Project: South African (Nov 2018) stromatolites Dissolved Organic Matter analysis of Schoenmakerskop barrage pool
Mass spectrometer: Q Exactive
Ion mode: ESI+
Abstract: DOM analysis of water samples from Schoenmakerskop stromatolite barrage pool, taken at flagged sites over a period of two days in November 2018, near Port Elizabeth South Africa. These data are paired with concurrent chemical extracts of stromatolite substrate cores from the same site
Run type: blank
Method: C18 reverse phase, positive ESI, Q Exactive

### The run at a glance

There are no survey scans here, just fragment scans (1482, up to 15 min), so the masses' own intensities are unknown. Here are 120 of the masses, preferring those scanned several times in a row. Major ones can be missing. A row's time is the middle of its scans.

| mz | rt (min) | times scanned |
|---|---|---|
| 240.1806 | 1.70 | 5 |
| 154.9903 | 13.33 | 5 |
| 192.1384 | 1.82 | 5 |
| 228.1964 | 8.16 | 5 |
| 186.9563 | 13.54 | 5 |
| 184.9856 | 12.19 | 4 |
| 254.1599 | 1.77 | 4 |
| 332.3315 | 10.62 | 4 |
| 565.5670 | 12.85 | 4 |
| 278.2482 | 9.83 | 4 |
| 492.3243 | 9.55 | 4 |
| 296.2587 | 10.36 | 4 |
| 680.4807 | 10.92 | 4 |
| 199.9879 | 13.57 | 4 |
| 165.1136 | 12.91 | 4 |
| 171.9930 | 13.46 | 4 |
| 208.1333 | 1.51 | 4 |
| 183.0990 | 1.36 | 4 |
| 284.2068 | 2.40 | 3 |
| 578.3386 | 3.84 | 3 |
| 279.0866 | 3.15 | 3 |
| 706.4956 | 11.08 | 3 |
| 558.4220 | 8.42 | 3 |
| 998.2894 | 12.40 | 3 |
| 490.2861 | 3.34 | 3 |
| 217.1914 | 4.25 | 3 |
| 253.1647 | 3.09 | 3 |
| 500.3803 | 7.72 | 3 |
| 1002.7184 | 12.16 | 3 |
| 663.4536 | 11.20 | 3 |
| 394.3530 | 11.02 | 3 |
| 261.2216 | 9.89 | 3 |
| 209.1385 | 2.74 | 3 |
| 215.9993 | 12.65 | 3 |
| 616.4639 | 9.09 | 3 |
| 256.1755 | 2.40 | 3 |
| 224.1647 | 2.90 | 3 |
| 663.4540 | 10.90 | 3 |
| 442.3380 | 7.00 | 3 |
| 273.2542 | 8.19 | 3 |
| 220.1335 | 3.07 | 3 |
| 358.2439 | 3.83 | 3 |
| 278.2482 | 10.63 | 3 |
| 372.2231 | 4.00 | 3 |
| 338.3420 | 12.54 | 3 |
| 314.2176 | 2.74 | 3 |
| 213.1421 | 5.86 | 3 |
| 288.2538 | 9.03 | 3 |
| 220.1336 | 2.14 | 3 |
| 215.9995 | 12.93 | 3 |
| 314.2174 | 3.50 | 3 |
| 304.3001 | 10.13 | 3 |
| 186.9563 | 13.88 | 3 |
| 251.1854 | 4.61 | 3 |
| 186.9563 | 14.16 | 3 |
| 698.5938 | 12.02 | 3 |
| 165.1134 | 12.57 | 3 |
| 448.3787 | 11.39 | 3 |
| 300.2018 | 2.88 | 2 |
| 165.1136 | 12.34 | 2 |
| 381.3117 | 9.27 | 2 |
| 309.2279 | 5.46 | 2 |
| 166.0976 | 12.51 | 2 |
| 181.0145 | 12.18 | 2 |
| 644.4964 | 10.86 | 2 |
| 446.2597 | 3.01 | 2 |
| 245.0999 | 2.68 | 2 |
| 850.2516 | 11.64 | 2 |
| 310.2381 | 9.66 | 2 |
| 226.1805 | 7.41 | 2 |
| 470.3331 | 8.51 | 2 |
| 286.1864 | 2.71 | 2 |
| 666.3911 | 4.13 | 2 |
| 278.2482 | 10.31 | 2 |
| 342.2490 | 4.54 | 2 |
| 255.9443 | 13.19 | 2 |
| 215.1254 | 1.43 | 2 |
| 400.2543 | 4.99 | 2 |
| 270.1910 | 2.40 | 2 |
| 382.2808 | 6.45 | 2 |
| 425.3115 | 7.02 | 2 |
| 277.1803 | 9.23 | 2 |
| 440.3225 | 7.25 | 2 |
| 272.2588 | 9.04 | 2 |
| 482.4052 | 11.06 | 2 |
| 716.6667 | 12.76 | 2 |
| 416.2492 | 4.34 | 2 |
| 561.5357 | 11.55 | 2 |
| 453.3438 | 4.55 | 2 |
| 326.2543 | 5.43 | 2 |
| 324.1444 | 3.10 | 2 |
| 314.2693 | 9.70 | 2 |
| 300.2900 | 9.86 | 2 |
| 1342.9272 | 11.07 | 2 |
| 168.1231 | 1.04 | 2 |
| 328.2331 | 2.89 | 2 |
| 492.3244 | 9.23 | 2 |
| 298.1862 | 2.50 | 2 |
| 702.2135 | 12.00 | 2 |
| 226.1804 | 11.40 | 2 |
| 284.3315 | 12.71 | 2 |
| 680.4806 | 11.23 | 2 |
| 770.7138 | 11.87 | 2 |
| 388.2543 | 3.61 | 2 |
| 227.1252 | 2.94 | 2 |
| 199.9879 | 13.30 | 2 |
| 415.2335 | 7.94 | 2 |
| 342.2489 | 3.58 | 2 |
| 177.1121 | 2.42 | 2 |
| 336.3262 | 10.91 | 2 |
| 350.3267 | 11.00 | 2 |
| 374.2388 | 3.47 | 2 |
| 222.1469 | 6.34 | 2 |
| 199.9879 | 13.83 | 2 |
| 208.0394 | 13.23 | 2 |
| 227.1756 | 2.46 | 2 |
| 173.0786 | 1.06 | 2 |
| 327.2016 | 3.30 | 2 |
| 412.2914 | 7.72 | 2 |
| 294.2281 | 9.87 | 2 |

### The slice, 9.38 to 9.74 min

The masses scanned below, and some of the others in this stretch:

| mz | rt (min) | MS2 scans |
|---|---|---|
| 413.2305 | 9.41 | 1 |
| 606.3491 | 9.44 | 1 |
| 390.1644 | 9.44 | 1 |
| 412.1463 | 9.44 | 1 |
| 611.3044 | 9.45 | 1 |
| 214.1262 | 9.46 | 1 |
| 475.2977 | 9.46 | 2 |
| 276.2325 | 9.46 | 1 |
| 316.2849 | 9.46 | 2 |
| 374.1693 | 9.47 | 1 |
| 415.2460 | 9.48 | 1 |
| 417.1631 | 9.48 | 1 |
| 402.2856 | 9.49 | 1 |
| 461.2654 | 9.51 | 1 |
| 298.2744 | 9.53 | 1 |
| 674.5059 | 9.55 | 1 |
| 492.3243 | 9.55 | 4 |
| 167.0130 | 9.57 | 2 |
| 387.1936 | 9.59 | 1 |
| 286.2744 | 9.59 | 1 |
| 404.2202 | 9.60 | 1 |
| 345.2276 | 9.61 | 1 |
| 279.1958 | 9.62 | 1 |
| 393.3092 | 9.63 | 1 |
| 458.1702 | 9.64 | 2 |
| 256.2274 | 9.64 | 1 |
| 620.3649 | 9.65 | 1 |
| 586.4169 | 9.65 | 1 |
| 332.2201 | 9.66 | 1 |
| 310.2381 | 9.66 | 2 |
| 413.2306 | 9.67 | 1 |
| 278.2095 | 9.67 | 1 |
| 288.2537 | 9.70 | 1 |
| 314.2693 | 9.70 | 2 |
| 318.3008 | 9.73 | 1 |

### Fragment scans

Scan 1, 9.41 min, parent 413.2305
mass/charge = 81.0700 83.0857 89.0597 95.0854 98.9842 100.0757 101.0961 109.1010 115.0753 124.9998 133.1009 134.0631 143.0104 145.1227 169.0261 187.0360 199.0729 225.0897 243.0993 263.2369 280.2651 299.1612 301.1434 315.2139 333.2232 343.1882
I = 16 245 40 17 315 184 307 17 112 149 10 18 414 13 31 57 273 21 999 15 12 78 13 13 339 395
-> Ion C18H38O8P+, likely [M+H]+ of C18H37O8P; structure open. Estimated probability 0.86. Class: Organic phosphoric acids and derivatives.
Peak assignments:
343.1882: C14H32O7P+ (C4H6O lost)
299.1612: C12H28O6P+
243.0993: C8H20O6P+
199.0729: C6H16O5P+
187.0360: C4H12O6P+
143.0104: C2H8O5P+
124.9998: C2H6O4P+
115.0753: C6H11O2+
101.0961: C6H13O+
98.9842: H4O4P+
89.0597: C4H9O2+
83.0857: C6H11+
Structure candidates for C18H37O8P [M+H]+, most likely first:
bis(2-butoxyethyl) 2-(4-oxobutoxy)ethyl phosphate, CCCCOCCOP(=O)(OCCOCCCC)OCCOCCCC=O: 0.07
CCCCOCCOP(=O)(OCCOCCCC)OCCOCCC(C)=O (in silico): 0.07
not listed: 0.86

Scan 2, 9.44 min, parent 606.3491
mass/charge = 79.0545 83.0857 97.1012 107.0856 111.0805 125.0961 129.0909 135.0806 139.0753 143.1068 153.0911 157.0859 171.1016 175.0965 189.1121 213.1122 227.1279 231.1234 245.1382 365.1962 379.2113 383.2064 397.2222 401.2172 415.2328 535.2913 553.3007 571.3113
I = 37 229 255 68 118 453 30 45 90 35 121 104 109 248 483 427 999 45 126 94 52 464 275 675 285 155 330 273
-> Ion formula probably C29H52NO12+.
Peak assignments:
571.3113: C29H47O11+ (H2O + NH3 lost)
553.3007: C29H45O10+ (2 H2O + NH3 lost)
535.2913: C29H43O9+
415.2328: C21H35O8+
401.2172: C20H33O8+
397.2222: C21H33O7+
383.2064: C20H31O7+
245.1382: C12H21O5+
231.1234: C11H19O5+
227.1279: C12H19O4+
213.1122: C11H17O4+
189.1121: C9H17O4+
175.0965: C8H15O4+
171.1016: C9H15O3+
157.0859: C8H13O3+
153.0911: C9H13O2+
139.0753: C8H11O2+
135.0806: C9H11O+
125.0961: C8H13O+
111.0805: C7H11O+
107.0856: C8H11+
97.1012: C7H13+
83.0857: C6H11+

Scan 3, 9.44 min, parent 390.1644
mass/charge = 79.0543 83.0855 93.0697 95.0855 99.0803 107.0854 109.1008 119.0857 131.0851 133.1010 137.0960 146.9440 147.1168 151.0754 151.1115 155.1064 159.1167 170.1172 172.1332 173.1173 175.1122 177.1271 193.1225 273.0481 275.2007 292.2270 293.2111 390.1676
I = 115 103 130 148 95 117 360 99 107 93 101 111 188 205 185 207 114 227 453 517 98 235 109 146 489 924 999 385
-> Low-mass fragments fit 173.1173 C9H17O3+, 172.1332 C9H18NO2+, 159.1167 C12H15+, 155.1064 C9H15O2+, 151.1115 C10H15O+, 147.1168 C11H15+, 137.0960 C9H13O+, 133.1010 C10H13+, 131.0851 C10H11+, 119.0857 C9H11+, 109.1008 C8H13+, 107.0854 C8H11+, 99.0803 C6H11O+, 95.0855 C7H11+, 93.0697 C7H9+, 83.0855 C6H11+, 79.0543 C6H7+.

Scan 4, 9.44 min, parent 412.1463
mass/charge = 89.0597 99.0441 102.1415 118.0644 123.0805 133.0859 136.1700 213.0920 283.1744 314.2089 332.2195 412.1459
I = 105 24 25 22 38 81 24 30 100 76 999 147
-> Low-mass fragments fit 133.0859 C6H13O3+, 89.0597 C4H9O2+.

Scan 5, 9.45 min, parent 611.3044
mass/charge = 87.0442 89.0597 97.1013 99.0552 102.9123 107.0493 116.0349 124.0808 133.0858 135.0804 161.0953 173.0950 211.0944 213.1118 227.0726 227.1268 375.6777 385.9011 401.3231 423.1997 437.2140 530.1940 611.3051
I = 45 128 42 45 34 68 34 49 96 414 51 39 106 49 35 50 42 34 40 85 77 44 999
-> Ion formula probably C29H48NaO12+.
Peak assignments:
611.3051: C29H48NaO12+ (precursor)
437.2140: C21H34NaO8+
213.1118: C11H17O4+
211.0944: C9H16NaO4+
161.0953: C11H13O+
135.0804: C9H11O+
133.0858: C6H13O3+
107.0493: C7H7O+
97.1013: C7H13+
89.0597: C4H9O2+
87.0442: C4H7O2+

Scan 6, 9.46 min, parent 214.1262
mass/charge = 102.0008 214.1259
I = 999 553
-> Likely Octhilinone, CCCCCCCCn1sccc1=O (C11H19NOS, [M+H]+). A better scan would help confirm this. Estimated probability 0.86.
Peak assignments:
214.1259: C11H20NOS+ (precursor)
102.0008: C3H4NOS+
Structure candidates for C11H19NOS [M+H]+, most likely first:
Octhilinone, CCCCCCCCn1sccc1=O: 0.86
not listed: 0.14

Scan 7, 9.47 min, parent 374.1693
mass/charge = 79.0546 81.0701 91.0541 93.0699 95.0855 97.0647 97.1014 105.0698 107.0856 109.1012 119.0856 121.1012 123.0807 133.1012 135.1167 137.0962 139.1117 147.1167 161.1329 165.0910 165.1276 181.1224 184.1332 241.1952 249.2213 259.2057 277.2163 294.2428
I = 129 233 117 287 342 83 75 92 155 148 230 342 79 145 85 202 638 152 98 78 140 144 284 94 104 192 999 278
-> Low-mass fragments fit 165.1276 C11H17O+, 161.1329 C12H17+, 147.1167 C11H15+, 139.1117 C9H15O+, 137.0962 C9H13O+, 135.1167 C10H15+, 133.1012 C10H13+, 123.0807 C8H11O+, 121.1012 C9H13+, 119.0856 C9H11+, 109.1012 C8H13+, 107.0856 C8H11+, 105.0698 C8H9+, 97.1014 C7H13+, 97.0647 C6H9O+, 95.0855 C7H11+, 93.0699 C7H9+, 91.0541 C7H7+, 81.0701 C6H9+, 79.0546 C6H7+.

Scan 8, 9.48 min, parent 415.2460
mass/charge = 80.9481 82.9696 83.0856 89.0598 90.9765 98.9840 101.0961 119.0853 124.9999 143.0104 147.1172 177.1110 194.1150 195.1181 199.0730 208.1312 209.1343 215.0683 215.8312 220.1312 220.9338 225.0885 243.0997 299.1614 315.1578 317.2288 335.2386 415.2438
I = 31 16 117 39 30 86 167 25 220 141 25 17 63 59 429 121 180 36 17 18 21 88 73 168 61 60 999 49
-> Ion formula probably C18H40O8P+. Estimated probability 0.87.
Peak assignments:
415.2438: C18H40O8P+ (precursor)
315.1578: C12H28O7P+
299.1614: C12H28O6P+
243.0997: C8H20O6P+
225.0885: C8H18O5P+
199.0730: C6H16O5P+
143.0104: C2H8O5P+
124.9999: C2H6O4P+
101.0961: C6H13O+
98.9840: H4O4P+
83.0856: C6H11+

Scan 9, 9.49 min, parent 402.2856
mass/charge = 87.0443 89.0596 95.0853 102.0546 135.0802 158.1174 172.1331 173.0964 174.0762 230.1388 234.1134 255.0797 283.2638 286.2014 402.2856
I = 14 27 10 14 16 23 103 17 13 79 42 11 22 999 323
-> Ion formula probably C21H40NO6+. Estimated probability 0.79.
Peak assignments:
402.2856: C21H40NO6+ (precursor)
286.2014: C15H28NO4+
230.1388: C11H20NO4+
172.1331: C9H18NO2+

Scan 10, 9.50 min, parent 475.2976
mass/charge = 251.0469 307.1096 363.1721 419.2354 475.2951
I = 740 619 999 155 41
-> [M+H]+ of C28H43O4P; best candidate, uncertain: bis(2,4-ditert-butylphenyl) hydrogen phosphate, CC(C)(C)c1ccc(OP(=O)(O)Oc2ccc(C(C)(C)C)cc2C(C)(C)C)c(C(C)(C)C)c1. Estimated probability 0.59.
Peak assignments:
475.2951: C28H44O4P+ (precursor)
419.2354: C24H36O4P+ (C4H8 lost)
363.1721: C20H28O4P+
307.1096: C16H20O4P+
251.0469: C12H12O4P+
Structure candidates for C28H43O4P [M+H]+, most likely first:
bis(2,4-ditert-butylphenyl) hydrogen phosphate, CC(C)(C)c1ccc(OP(=O)(O)Oc2ccc(C(C)(C)C)cc2C(C)(C)C)c(C(C)(C)C)c1: 0.59
not listed: 0.41

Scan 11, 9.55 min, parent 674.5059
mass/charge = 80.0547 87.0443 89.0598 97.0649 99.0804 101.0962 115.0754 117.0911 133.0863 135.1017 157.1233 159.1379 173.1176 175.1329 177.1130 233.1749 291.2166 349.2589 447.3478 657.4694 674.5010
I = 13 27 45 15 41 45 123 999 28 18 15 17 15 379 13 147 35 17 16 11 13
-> Likely PPG (11), CC(O)COC(C)COC(C)COC(C)COC(C)COC(C)COC(C)COC(C)COC(C)COC(C)COC(C)CO (C33H68O12, [M+NH4]+). Estimated probability 0.71. Class: Organooxygen compounds.
Peak assignments:
674.5010: C33H72NO12+ (precursor)
233.1749: C12H25O4+
175.1329: C9H19O3+
117.0911: C6H13O2+
115.0754: C6H11O2+
101.0962: C6H13O+
99.0804: C6H11O+
89.0598: C4H9O2+ (piece *COC(C)CO)
Structure candidates for C33H68O12 [M+NH4]+, most likely first:
PPG (11), CC(O)COC(C)COC(C)COC(C)COC(C)COC(C)COC(C)COC(C)COC(C)COC(C)COC(C)CO: 0.71
not listed: 0.29

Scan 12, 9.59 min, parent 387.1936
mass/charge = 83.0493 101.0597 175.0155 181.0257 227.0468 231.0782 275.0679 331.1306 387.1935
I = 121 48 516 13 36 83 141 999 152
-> Ion C21H32KO4+, likely [M+K]+ of C21H32O4; structure open. A better scan would help confirm this. Estimated probability 0.73.
Peak assignments:
387.1935: C21H32KO4+ (precursor)
331.1306: C17H24KO4+ (C4H8 lost)
275.0679: C13H16KO4+
231.0782: C12H16KO2+
175.0155: C8H8KO2+
101.0597: C5H9O2+
83.0493: C5H7O+

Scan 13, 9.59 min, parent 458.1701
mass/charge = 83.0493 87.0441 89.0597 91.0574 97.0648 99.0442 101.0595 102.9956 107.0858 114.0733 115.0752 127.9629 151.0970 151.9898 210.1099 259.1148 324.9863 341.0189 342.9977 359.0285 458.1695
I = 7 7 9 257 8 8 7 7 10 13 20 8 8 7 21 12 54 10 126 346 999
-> Reads as siloxane background ion. Estimated probability 0.95.

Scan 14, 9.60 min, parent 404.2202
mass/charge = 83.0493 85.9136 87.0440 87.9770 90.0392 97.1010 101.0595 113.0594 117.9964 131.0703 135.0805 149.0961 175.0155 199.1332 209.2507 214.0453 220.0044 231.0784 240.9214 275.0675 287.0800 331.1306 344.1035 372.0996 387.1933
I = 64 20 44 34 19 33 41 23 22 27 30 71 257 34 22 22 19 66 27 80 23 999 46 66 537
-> Reads as metal adduct ion. Estimated probability 0.57.

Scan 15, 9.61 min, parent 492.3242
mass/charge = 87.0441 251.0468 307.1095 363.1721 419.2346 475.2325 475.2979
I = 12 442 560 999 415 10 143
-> [M+NH4]+ of C28H43O4P; best candidate, uncertain: bis(2,4-ditert-butylphenyl) hydrogen phosphate, CC(C)(C)c1ccc(OP(=O)(O)Oc2ccc(C(C)(C)C)cc2C(C)(C)C)c(C(C)(C)C)c1. Estimated probability 0.64.
Peak assignments:
475.2979: C28H44O4P+ (NH3 lost)
419.2346: C24H36O4P+ (C4H11N lost)
363.1721: C20H28O4P+
307.1095: C16H20O4P+
251.0468: C12H12O4P+
Structure candidates for C28H43O4P [M+NH4]+, most likely first:
bis(2,4-ditert-butylphenyl) hydrogen phosphate, CC(C)(C)c1ccc(OP(=O)(O)Oc2ccc(C(C)(C)C)cc2C(C)(C)C)c(C(C)(C)C)c1: 0.64
bis(2,6-ditert-butylphenyl) hydrogen phosphate, CC(C)(C)c1cccc(C(C)(C)C)c1OP(=O)(O)Oc1c(C(C)(C)C)cccc1C(C)(C)C: 0.04
bis(3,5-ditert-butylphenyl) hydrogen phosphate, CC(C)(C)c1cc(OP(=O)(O)Oc2cc(C(C)(C)C)cc(C(C)(C)C)c2)cc(C(C)(C)C)c1: 0.03
not listed: 0.29

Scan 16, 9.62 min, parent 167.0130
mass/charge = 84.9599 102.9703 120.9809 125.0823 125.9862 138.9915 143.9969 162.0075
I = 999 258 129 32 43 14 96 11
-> Reads as inorganic or metal-containing ion. Estimated probability 0.80.

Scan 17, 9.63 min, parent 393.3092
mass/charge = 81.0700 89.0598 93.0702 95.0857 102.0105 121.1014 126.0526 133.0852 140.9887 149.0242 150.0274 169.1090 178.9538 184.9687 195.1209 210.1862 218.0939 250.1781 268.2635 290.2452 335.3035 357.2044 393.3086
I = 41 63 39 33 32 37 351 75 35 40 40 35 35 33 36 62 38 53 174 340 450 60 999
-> [M+Na]+ of C21H42N2O3; probably Myristamidopropyl betaine, CCCCCCCCCCCCCC(=O)NCCC[N+](C)(C)CC(=O)[O-] or a near isomer. Estimated probability 0.70. Class: Carboxylic acids and derivatives.
Peak assignments:
393.3086: C21H42N2NaO3+ (precursor)
335.3035: C19H40N2NaO+ (C2H2O2 lost)
290.2452: C17H33NNaO+
268.2635: C17H34NO+
250.1781: C13H25NNaO2+
210.1862: C13H24NO+
126.0526: C4H9NNaO2+
121.1014: C9H13+
95.0857: C7H11+
93.0702: C7H9+
81.0700: C6H9+

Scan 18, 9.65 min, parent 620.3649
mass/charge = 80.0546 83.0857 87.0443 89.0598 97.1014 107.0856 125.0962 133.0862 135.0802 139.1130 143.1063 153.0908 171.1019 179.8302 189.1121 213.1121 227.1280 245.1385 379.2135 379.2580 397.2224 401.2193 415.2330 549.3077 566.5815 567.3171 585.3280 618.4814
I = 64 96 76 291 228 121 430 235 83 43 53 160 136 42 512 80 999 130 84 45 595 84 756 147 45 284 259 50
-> Ion formula probably C30H54NO12+.
Peak assignments:
585.3280: C30H49O11+ (H2O + NH3 lost)
567.3171: C30H47O10+ (2 H2O + NH3 lost)
549.3077: C30H45O9+
415.2330: C21H35O8+
397.2224: C21H33O7+
245.1385: C12H21O5+
227.1280: C12H19O4+
213.1121: C11H17O4+
189.1121: C9H17O4+
171.1019: C9H15O3+
153.0908: C9H13O2+
143.1063: C8H15O2+
135.0802: C9H11O+
133.0862: C6H13O3+
125.0962: C8H13O+
107.0856: C8H11+
97.1014: C7H13+
89.0598: C4H9O2+
87.0443: C4H7O2+
83.0857: C6H11+

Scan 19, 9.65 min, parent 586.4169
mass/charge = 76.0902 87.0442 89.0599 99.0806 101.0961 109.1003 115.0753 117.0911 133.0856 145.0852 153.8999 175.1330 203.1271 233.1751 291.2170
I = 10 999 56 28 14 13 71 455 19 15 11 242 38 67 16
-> Ion formula probably C28H60NO11+. Estimated probability 0.59.
Peak assignments:
233.1751: C12H25O4+
175.1330: C9H19O3+
117.0911: C6H13O2+
115.0753: C6H11O2+
89.0599: C4H9O2+
87.0442: C4H7O2+

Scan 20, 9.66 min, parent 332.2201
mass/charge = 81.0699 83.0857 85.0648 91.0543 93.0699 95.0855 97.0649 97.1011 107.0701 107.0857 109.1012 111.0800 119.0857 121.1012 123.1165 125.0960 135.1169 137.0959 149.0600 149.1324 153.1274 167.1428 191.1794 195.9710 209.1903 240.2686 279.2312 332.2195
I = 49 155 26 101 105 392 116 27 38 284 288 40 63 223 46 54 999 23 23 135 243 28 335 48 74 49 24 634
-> Ion formula probably C18H31NNaO3+. This ion alone may not settle the call. Estimated probability 0.67.
Peak assignments:
332.2195: C18H31NNaO3+ (precursor)
209.1903: C14H25O+
191.1794: C14H23+
153.1274: C10H17O+
149.1324: C11H17+
135.1169: C10H15+
125.0960: C8H13O+
123.1165: C9H15+
121.1012: C9H13+
119.0857: C9H11+
111.0800: C7H11O+
109.1012: C8H13+
107.0857: C8H11+
97.0649: C6H9O+
95.0855: C7H11+
93.0699: C7H9+
91.0543: C7H7+
83.0857: C6H11+
81.0699: C6H9+

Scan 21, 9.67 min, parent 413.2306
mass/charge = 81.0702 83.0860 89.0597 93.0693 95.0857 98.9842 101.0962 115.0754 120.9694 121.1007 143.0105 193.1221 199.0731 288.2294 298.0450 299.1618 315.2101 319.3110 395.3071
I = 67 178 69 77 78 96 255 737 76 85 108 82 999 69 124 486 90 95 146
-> Ion C18H38O8P+, likely [M+H]+ of C18H37O8P; structure open. Estimated probability 0.83.
Peak assignments:
299.1618: C12H28O6P+
199.0731: C6H16O5P+
193.1221: C12H17O2+
143.0105: C2H8O5P+
121.1007: C9H13+
120.9694: C2H2O4P+
115.0754: C6H11O2+
101.0962: C6H13O+
98.9842: H4O4P+
95.0857: C7H11+
93.0693: C7H9+
89.0597: C4H9O2+
83.0860: C6H11+
81.0702: C6H9+

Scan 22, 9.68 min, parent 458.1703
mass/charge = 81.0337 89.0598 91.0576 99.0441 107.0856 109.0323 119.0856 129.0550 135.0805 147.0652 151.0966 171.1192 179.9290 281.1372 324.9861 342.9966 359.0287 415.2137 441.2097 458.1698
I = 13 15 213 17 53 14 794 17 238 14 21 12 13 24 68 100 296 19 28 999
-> Reads as siloxane background ion. A better scan would help confirm this. Estimated probability 0.93.

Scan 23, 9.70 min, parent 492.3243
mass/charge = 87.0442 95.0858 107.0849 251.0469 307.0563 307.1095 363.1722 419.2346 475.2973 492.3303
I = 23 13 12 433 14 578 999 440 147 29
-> [M+NH4]+ of C28H43O4P; best candidate, uncertain: bis(2,4-ditert-butylphenyl) hydrogen phosphate, CC(C)(C)c1ccc(OP(=O)(O)Oc2ccc(C(C)(C)C)cc2C(C)(C)C)c(C(C)(C)C)c1. Estimated probability 0.64.
Peak assignments:
475.2973: C28H44O4P+ (NH3 lost)
419.2346: C24H36O4P+ (C4H11N lost)
363.1722: C20H28O4P+
307.1095: C16H20O4P+
251.0469: C12H12O4P+
Structure candidates for C28H43O4P [M+NH4]+, most likely first:
bis(2,4-ditert-butylphenyl) hydrogen phosphate, CC(C)(C)c1ccc(OP(=O)(O)Oc2ccc(C(C)(C)C)cc2C(C)(C)C)c(C(C)(C)C)c1: 0.64
bis(2,6-ditert-butylphenyl) hydrogen phosphate, CC(C)(C)c1cccc(C(C)(C)C)c1OP(=O)(O)Oc1c(C(C)(C)C)cccc1C(C)(C)C: 0.04
bis(3,5-ditert-butylphenyl) hydrogen phosphate, CC(C)(C)c1cc(OP(=O)(O)Oc2cc(C(C)(C)C)cc(C(C)(C)C)c2)cc(C(C)(C)C)c1: 0.03
not listed: 0.29

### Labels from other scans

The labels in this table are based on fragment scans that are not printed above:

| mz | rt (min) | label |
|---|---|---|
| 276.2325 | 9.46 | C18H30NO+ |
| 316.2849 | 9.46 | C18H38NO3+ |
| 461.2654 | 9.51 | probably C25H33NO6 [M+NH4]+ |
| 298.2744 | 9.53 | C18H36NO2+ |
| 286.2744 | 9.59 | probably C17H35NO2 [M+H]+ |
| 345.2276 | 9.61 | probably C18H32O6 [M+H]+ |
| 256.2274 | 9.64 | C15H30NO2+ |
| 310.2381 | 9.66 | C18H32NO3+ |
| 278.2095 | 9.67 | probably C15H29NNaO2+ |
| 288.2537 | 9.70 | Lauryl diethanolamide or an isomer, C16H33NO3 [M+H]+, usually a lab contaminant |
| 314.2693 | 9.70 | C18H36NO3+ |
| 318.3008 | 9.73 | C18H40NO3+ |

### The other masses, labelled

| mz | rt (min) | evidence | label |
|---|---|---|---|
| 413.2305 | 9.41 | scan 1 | probably C18H37O8P [M+H]+ |
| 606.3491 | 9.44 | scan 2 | tentatively C29H52NO12+ |
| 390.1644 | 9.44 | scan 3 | not assigned |
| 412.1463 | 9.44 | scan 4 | not assigned |
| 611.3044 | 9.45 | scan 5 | tentatively C29H48NaO12+ |
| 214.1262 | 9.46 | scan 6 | likely Octhilinone, C11H19NOS [M+H]+, usually a lab contaminant |
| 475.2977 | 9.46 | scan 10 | tentatively bis(2,4-ditert-butylphenyl) hydrogen phosphate, C28H43O4P [M+H]+, usually a lab contaminant |
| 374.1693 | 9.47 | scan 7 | not assigned |
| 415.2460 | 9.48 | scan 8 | tentatively C18H40O8P+ |
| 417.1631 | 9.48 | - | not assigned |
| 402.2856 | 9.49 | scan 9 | tentatively C21H40NO6+ |
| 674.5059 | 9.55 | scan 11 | likely PPG (11), C33H68O12 [M+NH4]+, usually a lab contaminant |
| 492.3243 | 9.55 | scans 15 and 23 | tentatively bis(2,4-ditert-butylphenyl) hydrogen phosphate, C28H43O4P [M+NH4]+, usually a lab contaminant |
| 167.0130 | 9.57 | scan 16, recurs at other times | probably an inorganic or metal-containing ion (perhaps background, or a peak's tail) |
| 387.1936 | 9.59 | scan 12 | probably C21H32O4 [M+K]+ |
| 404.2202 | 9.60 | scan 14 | probably a metal adduct ion |
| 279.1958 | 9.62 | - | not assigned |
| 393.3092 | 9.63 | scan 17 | likely Myristamidopropyl betaine or an isomer, C21H42N2O3 [M+Na]+, usually a lab contaminant |
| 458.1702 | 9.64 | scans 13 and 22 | probably a siloxane background ion |
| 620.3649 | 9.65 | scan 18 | tentatively C30H54NO12+ |
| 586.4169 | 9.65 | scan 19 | tentatively C28H60NO11+ |
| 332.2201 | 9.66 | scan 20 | tentatively C18H31NNaO3+ |
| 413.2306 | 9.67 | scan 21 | probably C18H37O8P [M+H]+ |